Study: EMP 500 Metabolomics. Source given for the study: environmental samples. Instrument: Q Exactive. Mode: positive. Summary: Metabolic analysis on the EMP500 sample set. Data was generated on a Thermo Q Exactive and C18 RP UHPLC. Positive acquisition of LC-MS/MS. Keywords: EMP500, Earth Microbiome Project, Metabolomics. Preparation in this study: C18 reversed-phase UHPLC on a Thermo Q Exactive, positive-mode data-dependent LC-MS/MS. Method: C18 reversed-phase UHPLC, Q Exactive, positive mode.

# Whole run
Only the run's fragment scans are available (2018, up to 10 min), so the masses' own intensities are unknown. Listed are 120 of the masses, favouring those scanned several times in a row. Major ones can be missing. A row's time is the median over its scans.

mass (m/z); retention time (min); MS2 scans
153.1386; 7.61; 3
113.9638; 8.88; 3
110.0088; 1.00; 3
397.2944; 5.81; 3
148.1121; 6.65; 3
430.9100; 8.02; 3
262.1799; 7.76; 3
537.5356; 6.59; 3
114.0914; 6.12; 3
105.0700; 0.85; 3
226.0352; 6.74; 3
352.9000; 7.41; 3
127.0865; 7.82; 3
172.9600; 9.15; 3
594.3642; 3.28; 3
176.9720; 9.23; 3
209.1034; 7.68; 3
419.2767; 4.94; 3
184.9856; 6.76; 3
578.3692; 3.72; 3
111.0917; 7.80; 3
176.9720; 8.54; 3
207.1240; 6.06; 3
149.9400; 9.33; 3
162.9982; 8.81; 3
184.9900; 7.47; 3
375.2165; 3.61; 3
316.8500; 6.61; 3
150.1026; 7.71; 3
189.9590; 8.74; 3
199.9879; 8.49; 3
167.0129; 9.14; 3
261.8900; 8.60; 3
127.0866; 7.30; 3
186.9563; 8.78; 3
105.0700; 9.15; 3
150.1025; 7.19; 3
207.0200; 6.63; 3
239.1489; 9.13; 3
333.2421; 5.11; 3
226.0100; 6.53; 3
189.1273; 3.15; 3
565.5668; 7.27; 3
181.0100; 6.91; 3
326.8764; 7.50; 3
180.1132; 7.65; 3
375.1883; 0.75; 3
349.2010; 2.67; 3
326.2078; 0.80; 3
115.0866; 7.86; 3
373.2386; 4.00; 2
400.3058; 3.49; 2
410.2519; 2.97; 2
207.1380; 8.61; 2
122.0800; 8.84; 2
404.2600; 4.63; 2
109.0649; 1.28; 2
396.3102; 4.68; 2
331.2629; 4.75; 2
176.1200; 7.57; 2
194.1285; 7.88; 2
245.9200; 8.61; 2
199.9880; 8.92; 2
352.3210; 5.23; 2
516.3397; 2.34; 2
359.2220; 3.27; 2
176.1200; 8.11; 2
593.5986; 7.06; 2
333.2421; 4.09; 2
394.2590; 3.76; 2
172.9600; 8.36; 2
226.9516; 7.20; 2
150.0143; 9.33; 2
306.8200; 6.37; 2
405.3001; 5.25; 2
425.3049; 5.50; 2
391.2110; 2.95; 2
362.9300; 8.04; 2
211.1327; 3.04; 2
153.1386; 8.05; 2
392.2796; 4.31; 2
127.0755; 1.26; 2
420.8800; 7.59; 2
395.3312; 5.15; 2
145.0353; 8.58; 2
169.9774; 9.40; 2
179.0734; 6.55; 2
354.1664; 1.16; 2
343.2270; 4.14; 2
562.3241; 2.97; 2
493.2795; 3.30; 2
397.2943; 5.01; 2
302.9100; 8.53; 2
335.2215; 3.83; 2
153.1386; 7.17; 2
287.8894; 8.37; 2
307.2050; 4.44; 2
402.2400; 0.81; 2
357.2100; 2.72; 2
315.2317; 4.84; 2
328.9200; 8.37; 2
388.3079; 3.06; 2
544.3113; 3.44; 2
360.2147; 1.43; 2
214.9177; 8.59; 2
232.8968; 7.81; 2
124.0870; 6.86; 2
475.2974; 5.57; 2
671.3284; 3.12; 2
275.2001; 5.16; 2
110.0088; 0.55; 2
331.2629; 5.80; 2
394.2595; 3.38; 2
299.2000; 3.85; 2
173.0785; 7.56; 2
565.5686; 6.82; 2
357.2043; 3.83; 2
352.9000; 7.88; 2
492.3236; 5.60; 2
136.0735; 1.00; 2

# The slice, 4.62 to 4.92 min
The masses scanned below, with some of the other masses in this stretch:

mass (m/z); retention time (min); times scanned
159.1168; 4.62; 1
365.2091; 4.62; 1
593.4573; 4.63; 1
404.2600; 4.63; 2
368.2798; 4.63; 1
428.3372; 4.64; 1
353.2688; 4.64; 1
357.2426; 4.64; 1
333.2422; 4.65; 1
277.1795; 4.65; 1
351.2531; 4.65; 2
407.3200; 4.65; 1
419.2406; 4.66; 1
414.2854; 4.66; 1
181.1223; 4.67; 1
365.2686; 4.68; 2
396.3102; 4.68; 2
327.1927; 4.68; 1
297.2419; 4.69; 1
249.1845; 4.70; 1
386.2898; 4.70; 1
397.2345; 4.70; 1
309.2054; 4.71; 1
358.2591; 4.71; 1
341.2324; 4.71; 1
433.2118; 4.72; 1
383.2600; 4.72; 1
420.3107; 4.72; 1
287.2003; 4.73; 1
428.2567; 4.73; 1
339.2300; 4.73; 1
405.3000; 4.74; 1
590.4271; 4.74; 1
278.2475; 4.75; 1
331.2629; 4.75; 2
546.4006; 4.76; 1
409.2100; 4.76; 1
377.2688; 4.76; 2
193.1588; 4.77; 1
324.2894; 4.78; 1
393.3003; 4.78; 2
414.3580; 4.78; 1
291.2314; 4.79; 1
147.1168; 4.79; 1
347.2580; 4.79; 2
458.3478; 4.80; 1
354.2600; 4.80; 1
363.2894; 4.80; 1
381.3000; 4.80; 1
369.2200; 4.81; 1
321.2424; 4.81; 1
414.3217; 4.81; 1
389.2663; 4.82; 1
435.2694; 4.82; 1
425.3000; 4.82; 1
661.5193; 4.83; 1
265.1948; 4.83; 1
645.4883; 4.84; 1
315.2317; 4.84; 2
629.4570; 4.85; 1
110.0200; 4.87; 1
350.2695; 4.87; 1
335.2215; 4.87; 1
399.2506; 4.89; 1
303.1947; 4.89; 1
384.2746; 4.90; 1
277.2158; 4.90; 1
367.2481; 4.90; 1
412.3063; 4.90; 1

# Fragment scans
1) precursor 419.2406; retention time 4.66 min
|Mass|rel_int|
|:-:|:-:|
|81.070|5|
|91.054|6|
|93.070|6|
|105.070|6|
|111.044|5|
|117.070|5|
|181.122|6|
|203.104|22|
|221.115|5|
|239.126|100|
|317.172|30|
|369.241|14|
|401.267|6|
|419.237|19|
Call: Fragments with one fitting formula: 117.070 C9H9+, 105.070 C8H9+, 93.070 C7H9+, 91.054 C7H7+, 81.070 C6H9+. Tentative formulas, best first: C22H36NaO6+ 0.13. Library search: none.

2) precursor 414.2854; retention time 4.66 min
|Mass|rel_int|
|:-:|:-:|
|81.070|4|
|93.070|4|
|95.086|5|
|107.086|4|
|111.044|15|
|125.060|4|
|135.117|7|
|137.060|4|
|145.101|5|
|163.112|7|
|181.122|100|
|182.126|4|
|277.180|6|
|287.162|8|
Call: Tentative composition C22H40NO6+.
Assigned peaks: 95.086 = C7H11+; 107.086 = C8H11+; 111.044 = C6H7O2+; 125.060 = C7H9O2+; 135.117 = C10H15+; 163.112 = C11H15O+; 181.122 = C11H17O2+

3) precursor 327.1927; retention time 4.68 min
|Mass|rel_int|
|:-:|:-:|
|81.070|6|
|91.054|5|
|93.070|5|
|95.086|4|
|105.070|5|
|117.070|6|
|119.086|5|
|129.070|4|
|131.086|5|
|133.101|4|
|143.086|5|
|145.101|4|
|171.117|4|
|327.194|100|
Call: C19H28NaO3+; most likely C19H28O3 as [M+Na]+. No structure assigned.
Assigned peaks: 81.070 = C6H9+; 91.054 = C7H7+; 93.070 = C7H9+; 95.086 = C7H11+; 105.070 = C8H9+; 117.070 = C9H9+; 119.086 = C9H11+; 129.070 = C10H9+ (C9H19NaO3 lost); 143.086 = C11H11+ (C8H17NaO3 lost); 171.117 = C13H15+ (C6H13NaO3 lost); 327.194 = precursor

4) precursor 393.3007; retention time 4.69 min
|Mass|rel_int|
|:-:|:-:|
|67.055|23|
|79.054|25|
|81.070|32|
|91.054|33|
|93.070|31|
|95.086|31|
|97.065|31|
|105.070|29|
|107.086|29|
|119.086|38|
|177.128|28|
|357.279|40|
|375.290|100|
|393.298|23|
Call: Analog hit: alprostadil | CCCCCC(O)C=CC1C(O)CC(=O)C1CCCCCCC(=O)O | [M+H-H2O]+ | delta +56.0626 | +C4H8. That gives C24H41O4+. The link is tentative.
Assigned peaks: 67.055 = C5H7+; 79.054 = C6H7+; 81.070 = C6H9+; 91.054 = C7H7+; 93.070 = C7H9+; 95.086 = C7H11+; 105.070 = C8H9+; 107.086 = C8H11+; 119.086 = C9H11+; 177.128 = C12H17O+; 357.279 = C24H37O2+ (2 H2O lost); 375.290 = C24H39O3+ (H2O lost); 393.298 = precursor

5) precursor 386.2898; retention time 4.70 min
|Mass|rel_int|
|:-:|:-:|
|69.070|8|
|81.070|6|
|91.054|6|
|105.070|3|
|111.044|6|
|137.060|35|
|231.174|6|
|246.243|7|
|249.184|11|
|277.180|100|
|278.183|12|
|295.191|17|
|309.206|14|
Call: Tentative composition C21H40NO5+. This scan alone may not settle the call. Much of the strong signal is not assigned to this ion.

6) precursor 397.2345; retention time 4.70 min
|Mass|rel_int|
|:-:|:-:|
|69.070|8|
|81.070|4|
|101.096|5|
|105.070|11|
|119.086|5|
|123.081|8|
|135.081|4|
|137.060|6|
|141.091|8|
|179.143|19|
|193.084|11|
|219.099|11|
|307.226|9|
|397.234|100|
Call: Tentative composition C23H34NaO4+.
Assigned peaks: 69.070 = C5H9+; 81.070 = C6H9+; 101.096 = C6H13O+; 105.070 = C8H9+; 119.086 = C9H11+; 123.081 = C8H11O+; 135.081 = C9H11O+; 137.060 = C8H9O2+; 141.091 = C8H13O2+; 179.143 = C12H19O+; 193.084 = C9H14NaO3+; 219.099 = C11H16NaO3+ (C12H18O lost); 397.234 = precursor

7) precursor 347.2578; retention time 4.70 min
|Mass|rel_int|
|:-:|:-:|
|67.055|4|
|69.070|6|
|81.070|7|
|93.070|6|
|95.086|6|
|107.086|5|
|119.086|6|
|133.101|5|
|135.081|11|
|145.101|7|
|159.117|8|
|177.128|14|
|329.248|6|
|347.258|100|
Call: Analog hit: FA 20:4;O | [M+H-H2O]+ | delta +44.0262 | +C2H4O. That gives C22H35O3+. Treat the relationship as a lead only.
Assigned peaks: 67.055 = C5H7+; 69.070 = C5H9+; 81.070 = C6H9+; 93.070 = C7H9+; 95.086 = C7H11+; 107.086 = C8H11+; 119.086 = C9H11+; 135.081 = C9H11O+; 159.117 = C12H15+ (C10H20O3 lost); 177.128 = C12H17O+ (C10H18O2 lost); 329.248 = C22H33O2+ (H2O lost); 347.258 = precursor

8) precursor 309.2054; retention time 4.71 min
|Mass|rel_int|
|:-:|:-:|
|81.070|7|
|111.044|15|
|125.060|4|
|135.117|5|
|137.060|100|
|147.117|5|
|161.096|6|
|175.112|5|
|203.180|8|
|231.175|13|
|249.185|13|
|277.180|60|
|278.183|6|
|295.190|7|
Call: C18H29O4+; most likely C18H28O4 as [M+H]+. No structure assigned.
Assigned peaks: 81.070 = C6H9+; 111.044 = C6H7O2+ (C12H22O2 lost); 135.117 = C10H15+ (C8H14O4 lost); 137.060 = C8H9O2+ (C10H20O2 lost); 147.117 = C11H15+ (C7H14O4 lost); 161.096 = C11H13O+ (C7H16O3 lost); 175.112 = C12H15O+ (C6H14O3 lost); 203.180 = C15H23+ (C3H6O4 lost); 231.175 = C16H23O+ (C2H6O3 lost); 249.185 = C16H25O2+ (C2H4O2 lost); 277.180 = C17H25O3+ (CH4O lost); 295.190 = C17H27O4+ (CH2 lost)

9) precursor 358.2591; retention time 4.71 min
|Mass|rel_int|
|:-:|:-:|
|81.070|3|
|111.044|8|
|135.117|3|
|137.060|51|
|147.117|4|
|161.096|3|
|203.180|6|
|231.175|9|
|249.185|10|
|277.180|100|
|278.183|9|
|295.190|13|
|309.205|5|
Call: [M+NH4]+ of C19H32O5; a weak lead is COC(=O)CCCCCCCCCCC1(OC)OC(=O)C(C)=C1C or something close to it.
Structure candidates for C19H32O5 [M+NH4]+, most likely first: COC(=O)CCCCCCCCCCC1(OC)OC(=O)C(C)=C1C: 0.46; COC1(OC)CC(=O)C(CCCCCCCCCCO)=C(C)C1=O: 0.04; not listed: 0.50
Assigned peaks: 111.044 = C6H7O2+; 137.060 = C8H9O2+; 231.175 = C16H23O+; 249.185 = C16H25O2+; 277.180 = C17H25O3+; 295.190 = C17H27O4+; 309.205 = C18H29O4+

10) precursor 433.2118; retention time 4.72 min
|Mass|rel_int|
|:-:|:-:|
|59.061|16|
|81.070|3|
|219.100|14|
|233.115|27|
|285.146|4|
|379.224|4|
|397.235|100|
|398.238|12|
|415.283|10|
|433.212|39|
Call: Losses from the precursor: HCl to 397.235. Fragments with one fitting formula: 59.061 C2H7N2+. Formula: undetermined. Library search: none.

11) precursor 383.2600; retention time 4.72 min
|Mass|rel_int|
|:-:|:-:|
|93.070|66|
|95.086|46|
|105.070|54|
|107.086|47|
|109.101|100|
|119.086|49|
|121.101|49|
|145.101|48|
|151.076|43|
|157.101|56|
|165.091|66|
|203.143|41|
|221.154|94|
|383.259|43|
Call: C25H35O3+; most likely C25H34O3 as [M+H]+. No structure assigned.
Structure candidates for C25H34O3 [M+H]+, most likely first: 5,6-epoxy-3-hydroxy-5,6-dihydro-12'-apo-beta-caroten-12'-al, CC(C=O)=CC=CC=C(C)C=CC=C(C)C=CC12OC1(C)CC(O)CC2(C)C: 0.25; CC(C=O)=CC=CC=C(C)C=CC=C(C)C=C=C1C(C)(C)CC(O)CC1(C)O: 0.04; CC(C=CC=C(C)C=CC1=C(C)C(=O)C(O)CC1(C)C)=CC=CC=C(C)CO (in silico): 0.03; not listed: 0.68
Assigned peaks: 93.070 = C7H9+; 95.086 = C7H11+; 105.070 = C8H9+; 107.086 = C8H11+; 109.101 = C8H13+; 119.086 = C9H11+; 151.076 = C9H11O2+; 157.101 = C12H13+; 165.091 = C10H13O2+; 203.143 = C14H19O+ (C11H16O2 lost); 221.154 = C14H21O2+ (C11H14O lost); 383.259 = precursor

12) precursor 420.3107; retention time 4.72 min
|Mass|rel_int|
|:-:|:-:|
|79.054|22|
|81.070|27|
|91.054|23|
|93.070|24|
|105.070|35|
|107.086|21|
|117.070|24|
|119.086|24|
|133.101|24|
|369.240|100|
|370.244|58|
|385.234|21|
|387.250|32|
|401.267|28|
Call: C25H42NO4+; most likely C25H38O4 as [M+NH4]+. No structure assigned.
Assigned peaks: 79.054 = C6H7+; 81.070 = C6H9+; 91.054 = C7H7+; 93.070 = C7H9+; 105.070 = C8H9+; 107.086 = C8H11+; 117.070 = C9H9+; 119.086 = C9H11+

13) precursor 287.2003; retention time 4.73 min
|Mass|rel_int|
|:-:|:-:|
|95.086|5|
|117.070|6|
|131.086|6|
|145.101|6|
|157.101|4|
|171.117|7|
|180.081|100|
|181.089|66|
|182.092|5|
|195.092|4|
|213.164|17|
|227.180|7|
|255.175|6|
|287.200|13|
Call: Tentative composition C19H27O2+. This scan alone may not settle the call. Much of the strong signal is not assigned to this ion.

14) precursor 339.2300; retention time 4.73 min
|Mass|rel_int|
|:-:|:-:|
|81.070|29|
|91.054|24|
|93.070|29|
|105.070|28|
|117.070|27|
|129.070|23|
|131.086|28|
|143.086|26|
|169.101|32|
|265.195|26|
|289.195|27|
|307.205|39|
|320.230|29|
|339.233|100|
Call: Ion formula C23H31O2+; adduct and structure open.
Assigned peaks: 81.070 = C6H9+; 91.054 = C7H7+; 93.070 = C7H9+; 105.070 = C8H9+; 117.070 = C9H9+; 129.070 = C10H9+; 143.086 = C11H11+ (C12H20O2 lost); 169.101 = C13H13+ (C10H18O2 lost); 265.195 = C20H25+ (C3H6O2 lost); 289.195 = C22H25+; 307.205 = C22H27O+ (CH4O lost); 339.233 = precursor

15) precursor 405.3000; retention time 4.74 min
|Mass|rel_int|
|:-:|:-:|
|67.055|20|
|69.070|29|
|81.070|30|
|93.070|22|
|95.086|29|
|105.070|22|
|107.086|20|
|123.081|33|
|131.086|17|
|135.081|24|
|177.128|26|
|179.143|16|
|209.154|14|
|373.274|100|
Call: Ion formula C25H41O4+; adduct and structure open.
Assigned peaks: 67.055 = C5H7+; 69.070 = C5H9+; 81.070 = C6H9+; 93.070 = C7H9+; 95.086 = C7H11+; 105.070 = C8H9+; 107.086 = C8H11+; 123.081 = C8H11O+; 135.081 = C9H11O+; 177.128 = C12H17O+; 179.143 = C12H19O+; 209.154 = C13H21O2+ (C12H20O2 lost); 373.274 = C24H37O3+ (CH4O lost)

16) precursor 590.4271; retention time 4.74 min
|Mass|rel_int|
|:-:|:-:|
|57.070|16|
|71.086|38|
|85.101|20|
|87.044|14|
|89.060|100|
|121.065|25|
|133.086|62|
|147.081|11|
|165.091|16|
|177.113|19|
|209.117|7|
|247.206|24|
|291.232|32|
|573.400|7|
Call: [M+NH4]+ of C31H56O9; a weak lead is CCCCCCCCCc1ccc(OCCOCCOCCOCCOCCOCCOCCOCCO)cc1 or something close to it.
Structure candidates for C31H56O9 [M+NH4]+, most likely first: CCCCCCCCCc1ccc(OCCOCCOCCOCCOCCOCCOCCOCCO)cc1: 0.30; CCCCCCC(C)(C)c1ccc(OCCOCCOCCOCCOCCOCCOCCOCCO)cc1: 0.20; not listed: 0.50
Assigned peaks: 57.070 = C4H9+; 71.086 = C5H11+; 85.101 = C6H13+; 87.044 = C4H7O2+; 121.065 = C8H9O+; 147.081 = C10H11O+; 165.091 = C10H13O2+; 209.117 = C12H17O3+; 247.206 = C17H27O+; 291.232 = C19H31O2+; 573.400 = C31H57O9+ (NH3 lost)

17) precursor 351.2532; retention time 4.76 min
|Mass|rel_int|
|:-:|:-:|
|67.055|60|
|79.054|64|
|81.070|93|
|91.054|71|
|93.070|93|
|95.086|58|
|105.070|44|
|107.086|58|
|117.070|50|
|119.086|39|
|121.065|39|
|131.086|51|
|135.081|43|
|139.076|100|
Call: C21H35O4+; most likely C21H34O4 as [M+H]+. No structure assigned.
Structure candidates for C21H34O4 [M+H]+, most likely first: Tetrahydrocorticosterone, CC12CC(O)C3C(CCC4CC(O)CCC43C)C1CCC2C(=O)CO: 0.23; not listed: 0.77
Assigned peaks: 67.055 = C5H7+; 79.054 = C6H7+; 81.070 = C6H9+; 91.054 = C7H7+; 93.070 = C7H9+; 95.086 = C7H11+; 105.070 = C8H9+; 107.086 = C8H11+; 117.070 = C9H9+; 119.086 = C9H11+; 121.065 = C8H9O+; 135.081 = C9H11O+; 139.076 = C8H11O2+

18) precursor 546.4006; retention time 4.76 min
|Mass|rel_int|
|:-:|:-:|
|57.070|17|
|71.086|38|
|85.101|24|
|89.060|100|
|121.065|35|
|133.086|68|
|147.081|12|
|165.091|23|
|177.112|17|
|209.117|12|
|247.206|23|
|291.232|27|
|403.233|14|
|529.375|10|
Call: [M+NH4]+ of C29H52O8; a weak lead is CCCCCCCCCc1ccc(OCCOCCOCCOCCOCCOCCOCCO)cc1 or something close to it.
Structure candidates for C29H52O8 [M+NH4]+, most likely first: CCCCCCCCCc1ccc(OCCOCCOCCOCCOCCOCCOCCO)cc1: 0.22; CCCCCCC(C)(C)c1ccc(OCCOCCOCCOCCOCCOCCOCCO)cc1: 0.18; not listed: 0.60
Assigned peaks: 57.070 = C4H9+; 71.086 = C5H11+; 85.101 = C6H13+; 121.065 = C8H9O+; 147.081 = C10H11O+; 165.091 = C10H13O2+; 209.117 = C12H17O3+; 247.206 = C17H27O+; 291.232 = C19H31O2+; 403.233 = C20H35O8+ (C9H21N lost); 529.375 = C29H53O8+ (NH3 lost)

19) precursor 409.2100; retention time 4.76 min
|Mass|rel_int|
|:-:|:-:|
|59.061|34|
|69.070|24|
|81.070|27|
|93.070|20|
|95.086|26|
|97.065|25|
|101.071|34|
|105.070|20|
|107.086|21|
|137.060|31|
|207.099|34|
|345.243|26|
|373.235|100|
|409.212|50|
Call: C21H35ClNaO4+; most likely C21H35ClO4 as [M+Na]+. No structure assigned. This scan alone may not settle the call.
Structure candidates for C21H35ClO4 [M+Na]+, most likely first: O=C(O)CCCCCCC1C(Cl)CC(O)C1C=CC(O)C1CCCCC1: 0.05; CCCCC(C)C(O)C=CC1C(O)CC(Cl)C1CCCCC=CC(=O)O: 0.04; COC(=O)C1C(C)(O)CCC2C(C)(CCC=C(C)C)C(Cl)CC(O)C12C (in silico): 0.04; CCCCCC(C)(O)C=CC1C(O)CC(Cl)C1CC=CCCCC(=O)O: 0.03; not listed: 0.84
Assigned peaks: 69.070 = C5H9+; 81.070 = C6H9+; 93.070 = C7H9+; 95.086 = C7H11+; 97.065 = C6H9O+; 105.070 = C8H9+; 107.086 = C8H11+; 137.060 = C8H9O2+; 207.099 = C10H16NaO3+; 373.235 = C21H34NaO4+ (HCl lost); 409.212 = precursor

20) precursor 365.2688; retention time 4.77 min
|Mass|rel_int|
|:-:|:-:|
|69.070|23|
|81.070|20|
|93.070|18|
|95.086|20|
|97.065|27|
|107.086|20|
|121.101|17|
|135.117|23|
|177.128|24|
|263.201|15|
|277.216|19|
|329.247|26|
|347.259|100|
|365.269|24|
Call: C22H37O4+; most likely C22H36O4 as [M+H]+. No structure assigned.
Assigned peaks: 69.070 = C5H9+; 81.070 = C6H9+; 93.070 = C7H9+; 95.086 = C7H11+; 97.065 = C6H9O+; 107.086 = C8H11+; 135.117 = C10H15+; 177.128 = C12H17O+ (C10H20O3 lost); 263.201 = C17H27O2+ (C5H10O2 lost); 277.216 = C18H29O2+ (C4H8O2 lost); 329.247 = C22H33O2+ (2 H2O lost); 347.259 = C22H35O3+ (H2O lost); 365.269 = precursor

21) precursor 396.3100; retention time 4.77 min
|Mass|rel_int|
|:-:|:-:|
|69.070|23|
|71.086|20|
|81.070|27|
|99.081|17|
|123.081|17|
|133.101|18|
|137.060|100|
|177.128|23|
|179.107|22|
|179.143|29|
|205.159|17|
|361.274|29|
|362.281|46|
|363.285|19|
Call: C23H42NO4+; most likely C23H38O4 as [M+NH4]+. No structure assigned.
Assigned peaks: 69.070 = C5H9+; 71.086 = C5H11+; 81.070 = C6H9+; 99.081 = C6H11O+; 123.081 = C8H11O+; 137.060 = C8H9O2+; 177.128 = C12H17O+; 179.107 = C11H15O2+; 179.143 = C12H19O+; 205.159 = C14H21O+ (C9H21NO3 lost); 361.274 = C23H37O3+ (H2O + NH3 lost); 362.281 = C23H38O3+•

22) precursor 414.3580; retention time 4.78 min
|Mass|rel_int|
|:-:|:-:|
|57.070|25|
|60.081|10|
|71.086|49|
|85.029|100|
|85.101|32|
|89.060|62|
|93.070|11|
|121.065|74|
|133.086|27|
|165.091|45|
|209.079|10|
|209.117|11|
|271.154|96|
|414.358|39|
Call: Fragments are those of a acylcarnitine. Mass fits CAR 17:0, C24H47NO4, as [M+H]+. Branching and the place of the chain on the backbone are not determined.
Assigned peaks: 57.070 = C4H9+; 60.081 = C3H10N+; 71.086 = C5H11+; 85.029 = C4H5O2+; 85.101 = C6H13+; 93.070 = C7H9+; 121.065 = C8H9O+; 165.091 = C10H13O2+; 209.117 = C12H17O3+; 414.358 = precursor

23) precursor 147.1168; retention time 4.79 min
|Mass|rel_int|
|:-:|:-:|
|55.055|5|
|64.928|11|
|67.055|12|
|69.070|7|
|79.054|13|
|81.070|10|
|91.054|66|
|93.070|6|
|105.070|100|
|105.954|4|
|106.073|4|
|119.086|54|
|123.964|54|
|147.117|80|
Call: Ion formula C11H15+; adduct and structure open. Possibly formed in the source.
Assigned peaks: 55.055 = C4H7+ (C7H8 lost); 67.055 = C5H7+ (C6H8 lost); 69.070 = C5H9+ (C6H6 lost); 79.054 = C6H7+ (C5H8 lost); 81.070 = C6H9+ (C5H6 lost); 91.054 = C7H7+ (C4H8 lost); 93.070 = C7H9+ (C4H6 lost); 105.070 = C8H9+ (C3H6 lost); 119.086 = C9H11+ (C2H4 lost); 147.117 = precursor

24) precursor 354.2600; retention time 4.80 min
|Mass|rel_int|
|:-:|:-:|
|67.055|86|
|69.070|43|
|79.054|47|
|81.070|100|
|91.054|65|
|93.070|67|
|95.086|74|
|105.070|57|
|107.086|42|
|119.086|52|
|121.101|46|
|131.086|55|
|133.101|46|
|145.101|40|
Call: Fragments with one fitting formula: 119.086 C9H11+, 107.086 C8H11+, 105.070 C8H9+, 95.086 C7H11+, 93.070 C7H9+, 91.054 C7H7+, 81.070 C6H9+, 79.054 C6H7+, 69.070 C5H9+, 67.055 C5H7+. Often a marker: 91.054 (benzyl or tropylium); isomers are possible. Formula: undetermined. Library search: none.

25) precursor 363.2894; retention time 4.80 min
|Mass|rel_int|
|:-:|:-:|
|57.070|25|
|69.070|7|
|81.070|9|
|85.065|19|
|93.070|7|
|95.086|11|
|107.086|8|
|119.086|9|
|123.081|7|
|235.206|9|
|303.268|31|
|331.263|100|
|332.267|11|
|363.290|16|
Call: Tentative composition C23H39O3+.
Assigned peaks: 57.070 = C4H9+; 69.070 = C5H9+; 81.070 = C6H9+; 85.065 = C5H9O+; 93.070 = C7H9+; 95.086 = C7H11+; 107.086 = C8H11+; 119.086 = C9H11+; 123.081 = C8H11O+; 235.206 = C16H27O+ (C7H12O2 lost); 303.268 = C21H35O+ (C2H4O2 lost); 331.263 = C22H35O2+ (CH4O lost); 363.290 = precursor

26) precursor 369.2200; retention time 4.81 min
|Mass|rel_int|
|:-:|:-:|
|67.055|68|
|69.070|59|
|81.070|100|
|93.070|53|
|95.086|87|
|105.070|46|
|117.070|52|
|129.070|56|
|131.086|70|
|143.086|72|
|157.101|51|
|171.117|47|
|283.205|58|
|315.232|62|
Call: Fragments with one fitting formula: 171.117 C13H15+, 157.101 C12H13+, 143.086 C11H11+, 129.070 C10H9+, 117.070 C9H9+, 105.070 C8H9+, 95.086 C7H11+, 93.070 C7H9+, 81.070 C6H9+, 69.070 C5H9+, 67.055 C5H7+. Tentative formulas, best first: C27H29O+ 0.15. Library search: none.

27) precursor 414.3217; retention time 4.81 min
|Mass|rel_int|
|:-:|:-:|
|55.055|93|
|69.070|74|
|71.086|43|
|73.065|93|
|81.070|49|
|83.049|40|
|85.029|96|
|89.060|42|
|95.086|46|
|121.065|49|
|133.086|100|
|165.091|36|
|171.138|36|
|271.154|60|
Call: Likely Radiclonic acid, CCC(C)CC(C)CC(CO)CC(C)C=C(C)C=C(CC(C)C(=O)O)C(=O)O or a close isomer (C23H40O5, [M+NH4]+).
Assigned peaks: 55.055 = C4H7+; 69.070 = C5H9+; 71.086 = C5H11+; 73.065 = C4H9O+; 81.070 = C6H9+; 83.049 = C5H7O+; 85.029 = C4H5O2+; 95.086 = C7H11+; 121.065 = C8H9O+; 165.091 = C10H13O2+; 171.138 = C10H19O2+; 271.154 = C14H23O5+ (C9H21N lost)

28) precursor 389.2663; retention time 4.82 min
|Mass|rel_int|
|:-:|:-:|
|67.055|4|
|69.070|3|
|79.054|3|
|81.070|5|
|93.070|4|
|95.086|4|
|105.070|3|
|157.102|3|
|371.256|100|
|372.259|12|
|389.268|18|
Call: C22H38NaO4+; most likely C22H38O4 as [M+Na]+. No structure assigned.
Structure candidates for C22H38O4 [M+Na]+, most likely first: C=CC(O)(CC=CC1C(O)CC(=O)C1CCCCCCCO)CCCC: 0.11; CCCCCC(O)C=CC1C(CCCCCCC(=O)O)=C(CC)CC1O: 0.07; 7-[2-(3-hydroxydec-1-enyl)-5-oxocyclopentyl]heptanoic acid, CCCCCCCC(O)C=CC1CCC(=O)C1CCCCCCC(=O)O: 0.06; CCCCC(C)(O)CC=CC1C(O)CC(=O)C1CCCCCCC(C)=O: 0.04; CCC1CC(C)(C(O)C=CC2C(O)CC(=O)C2CCCCCCCO)C1: 0.03; not listed: 0.69
Assigned peaks: 81.070 = C6H9+; 93.070 = C7H9+; 371.256 = C22H36NaO3+ (H2O lost); 389.268 = precursor

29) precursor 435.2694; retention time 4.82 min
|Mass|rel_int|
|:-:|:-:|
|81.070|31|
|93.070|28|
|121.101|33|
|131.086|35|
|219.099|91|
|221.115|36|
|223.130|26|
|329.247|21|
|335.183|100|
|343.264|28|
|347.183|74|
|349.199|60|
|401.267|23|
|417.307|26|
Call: Fragments with one fitting formula: 93.070 C7H9+, 81.070 C6H9+. Tentative formulas, best first: C23H40NaO6+ 0.08. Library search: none.

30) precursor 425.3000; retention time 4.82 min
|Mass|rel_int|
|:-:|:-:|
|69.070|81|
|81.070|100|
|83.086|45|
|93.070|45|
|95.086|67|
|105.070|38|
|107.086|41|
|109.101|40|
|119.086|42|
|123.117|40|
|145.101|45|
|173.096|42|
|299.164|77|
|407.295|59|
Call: Fragments with one fitting formula: 123.117 C9H15+, 119.086 C9H11+, 109.101 C8H13+, 107.086 C8H11+, 105.070 C8H9+, 95.086 C7H11+, 93.070 C7H9+, 83.086 C6H11+, 81.070 C6H9+, 69.070 C5H9+. Tentative formulas, best first: C23H41N2O5+ 0.19; C21H46O6P+ 0.12. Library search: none. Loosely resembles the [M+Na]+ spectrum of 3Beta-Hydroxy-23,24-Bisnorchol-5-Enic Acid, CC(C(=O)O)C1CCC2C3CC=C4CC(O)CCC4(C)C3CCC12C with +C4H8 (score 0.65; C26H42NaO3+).

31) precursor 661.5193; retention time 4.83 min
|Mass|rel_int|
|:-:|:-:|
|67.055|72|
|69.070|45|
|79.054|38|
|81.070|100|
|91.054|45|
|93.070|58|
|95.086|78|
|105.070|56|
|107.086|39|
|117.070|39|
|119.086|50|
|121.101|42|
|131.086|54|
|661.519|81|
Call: Tentative composition C44H69O4+. Another ion of the same compound would help confirm this.
Assigned peaks: 67.055 = C5H7+; 69.070 = C5H9+; 79.054 = C6H7+; 81.070 = C6H9+; 91.054 = C7H7+; 93.070 = C7H9+; 95.086 = C7H11+; 105.070 = C8H9+; 107.086 = C8H11+; 117.070 = C9H9+; 119.086 = C9H11+; 661.519 = precursor

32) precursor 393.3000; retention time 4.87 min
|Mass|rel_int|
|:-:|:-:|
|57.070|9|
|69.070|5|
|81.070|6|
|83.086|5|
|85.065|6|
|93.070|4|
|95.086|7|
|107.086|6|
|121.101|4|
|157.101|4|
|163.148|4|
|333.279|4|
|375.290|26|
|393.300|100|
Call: Ion formula C24H41O4+; adduct and structure open.
Assigned peaks: 57.070 = C4H9+; 69.070 = C5H9+; 81.070 = C6H9+; 83.086 = C6H11+; 85.065 = C5H9O+; 93.070 = C7H9+; 95.086 = C7H11+; 107.086 = C8H11+; 157.101 = C12H13+; 163.148 = C12H19+; 333.279 = C22H37O2+ (C2H4O2 lost); 375.290 = C24H39O3+ (H2O lost); 393.300 = precursor

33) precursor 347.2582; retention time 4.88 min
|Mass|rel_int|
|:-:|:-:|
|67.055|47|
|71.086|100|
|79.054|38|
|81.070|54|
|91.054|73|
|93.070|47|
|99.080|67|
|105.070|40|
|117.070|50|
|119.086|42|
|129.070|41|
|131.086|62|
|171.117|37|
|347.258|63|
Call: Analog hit: 7-ethenyl-1,4a,7-trimethyl-6-oxo-2,3,4,8,8a,9,10,10a-octahydrophenanthrene-1-carboxylic acid | C=CC1(C)CC2CCC3C(C)(C(=O)O)CCCC3(C)C2=CC1=O | [M+H]+ | delta +30.0470 | +C2H6. Likely C22H34O3, observed as [M+H]+. The link is tentative.
Assigned peaks: 67.055 = C5H7+; 79.054 = C6H7+; 81.070 = C6H9+; 91.054 = C7H7+; 93.070 = C7H9+; 99.080 = C6H11O+; 105.070 = C8H9+; 117.070 = C9H9+; 119.086 = C9H11+; 129.070 = C10H9+; 171.117 = C13H15+ (C9H20O3 lost); 347.258 = precursor

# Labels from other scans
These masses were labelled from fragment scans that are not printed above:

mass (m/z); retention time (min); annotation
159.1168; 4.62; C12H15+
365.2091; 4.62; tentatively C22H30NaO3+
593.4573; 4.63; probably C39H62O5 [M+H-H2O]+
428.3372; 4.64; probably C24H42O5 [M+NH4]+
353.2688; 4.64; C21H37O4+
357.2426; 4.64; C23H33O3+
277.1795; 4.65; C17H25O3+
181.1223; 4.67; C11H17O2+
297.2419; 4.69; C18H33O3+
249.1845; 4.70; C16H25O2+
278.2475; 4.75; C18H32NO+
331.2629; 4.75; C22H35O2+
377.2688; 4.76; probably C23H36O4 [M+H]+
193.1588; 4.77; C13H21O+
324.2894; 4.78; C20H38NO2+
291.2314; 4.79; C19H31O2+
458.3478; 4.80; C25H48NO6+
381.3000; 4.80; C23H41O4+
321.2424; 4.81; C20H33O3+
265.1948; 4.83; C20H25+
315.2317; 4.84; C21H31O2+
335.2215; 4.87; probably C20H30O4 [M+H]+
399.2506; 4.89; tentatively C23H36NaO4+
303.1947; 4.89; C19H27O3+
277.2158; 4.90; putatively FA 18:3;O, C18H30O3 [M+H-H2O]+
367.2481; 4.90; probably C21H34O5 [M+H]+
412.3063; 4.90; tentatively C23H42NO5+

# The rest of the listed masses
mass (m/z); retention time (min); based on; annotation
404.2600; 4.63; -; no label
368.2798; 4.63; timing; probably [M+NH4]+ of the molecule that gives 351.2531 (C21H34O4)
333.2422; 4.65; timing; probably [M+H-H2O]+ of the molecule that gives 351.2531 (C21H34O4)
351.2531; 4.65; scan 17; probably C21H34O4 [M+H]+
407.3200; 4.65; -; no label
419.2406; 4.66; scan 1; no label
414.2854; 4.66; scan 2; tentatively C22H40NO6+
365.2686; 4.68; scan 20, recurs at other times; probably C22H36O4 [M+H]+ (perhaps background, or a peak's tail)
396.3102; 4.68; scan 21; probably C23H38O4 [M+NH4]+
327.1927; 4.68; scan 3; probably C19H28O3 [M+Na]+
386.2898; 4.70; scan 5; tentatively C21H40NO5+ (the spectrum may be mixed)
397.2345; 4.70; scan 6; tentatively C23H34NaO4+
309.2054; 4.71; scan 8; probably C18H28O4 [M+H]+
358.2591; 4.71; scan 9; tentatively COC(=O)CCCCCCCCCCC1(OC)OC(=O)C(C)=C1C or an isomer, C19H32O5 [M+NH4]+
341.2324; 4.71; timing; probably [M+H]+ of the molecule that gives 358.2591 (tentatively COC(=O)CCCCCCCCCCC1(OC)OC(=O)C(C)=C1C or an isomer)
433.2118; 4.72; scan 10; no label
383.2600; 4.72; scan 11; probably C25H34O3 [M+H]+
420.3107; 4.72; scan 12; probably C25H38O4 [M+NH4]+
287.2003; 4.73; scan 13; tentatively C19H27O2+ (the spectrum may be mixed)
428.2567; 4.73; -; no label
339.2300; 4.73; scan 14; C23H31O2+
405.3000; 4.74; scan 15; C25H41O4+
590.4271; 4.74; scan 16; tentatively CCCCCCCCCc1ccc(OCCOCCOCCOCCOCCOCCOCCOCCO)cc1 or an isomer, C31H56O9 [M+NH4]+, usually a lab contaminant
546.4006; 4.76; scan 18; tentatively CCCCCCCCCc1ccc(OCCOCCOCCOCCOCCOCCOCCO)cc1 or an isomer, C29H52O8 [M+NH4]+, usually a lab contaminant
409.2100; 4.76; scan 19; probably C21H35ClO4 [M+Na]+
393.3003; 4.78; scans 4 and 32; C24H41O4+
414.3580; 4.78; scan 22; CAR 17:0, C24H47NO4 [M+H]+
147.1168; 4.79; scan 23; C11H15+
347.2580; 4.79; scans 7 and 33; probably C22H34O3 [M+H]+
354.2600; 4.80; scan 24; no label
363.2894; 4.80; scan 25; tentatively C23H39O3+
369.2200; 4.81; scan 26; no label
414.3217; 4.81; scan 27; likely Radiclonic acid or an isomer, C23H40O5 [M+NH4]+
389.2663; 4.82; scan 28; probably C22H38O4 [M+Na]+
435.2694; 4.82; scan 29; no label
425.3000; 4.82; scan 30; no label
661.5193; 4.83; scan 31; tentatively C44H69O4+
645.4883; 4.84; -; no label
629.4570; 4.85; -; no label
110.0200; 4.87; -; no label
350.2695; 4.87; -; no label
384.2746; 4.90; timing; probably [M+NH4]+ of the molecule that gives 367.2481 (C21H34O5)

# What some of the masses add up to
- At 4.65 min, 3 masses probably come from one molecule, C21H34O4: 351.2531 [M+H]+, 368.2798 [M+NH4]+ and 333.2422 [M+H-H2O]+.
- At 4.71 min, 2 masses probably come from one molecule, tentatively COC(=O)CCCCCCCCCCC1(OC)OC(=O)C(C)=C1C or an isomer (C19H32O5): 358.2591 [M+NH4]+ and 341.2324 [M+H]+.
- At 4.90 min, 2 masses probably come from one molecule, C21H34O5: 367.2481 [M+H]+ and 384.2746 [M+NH4]+.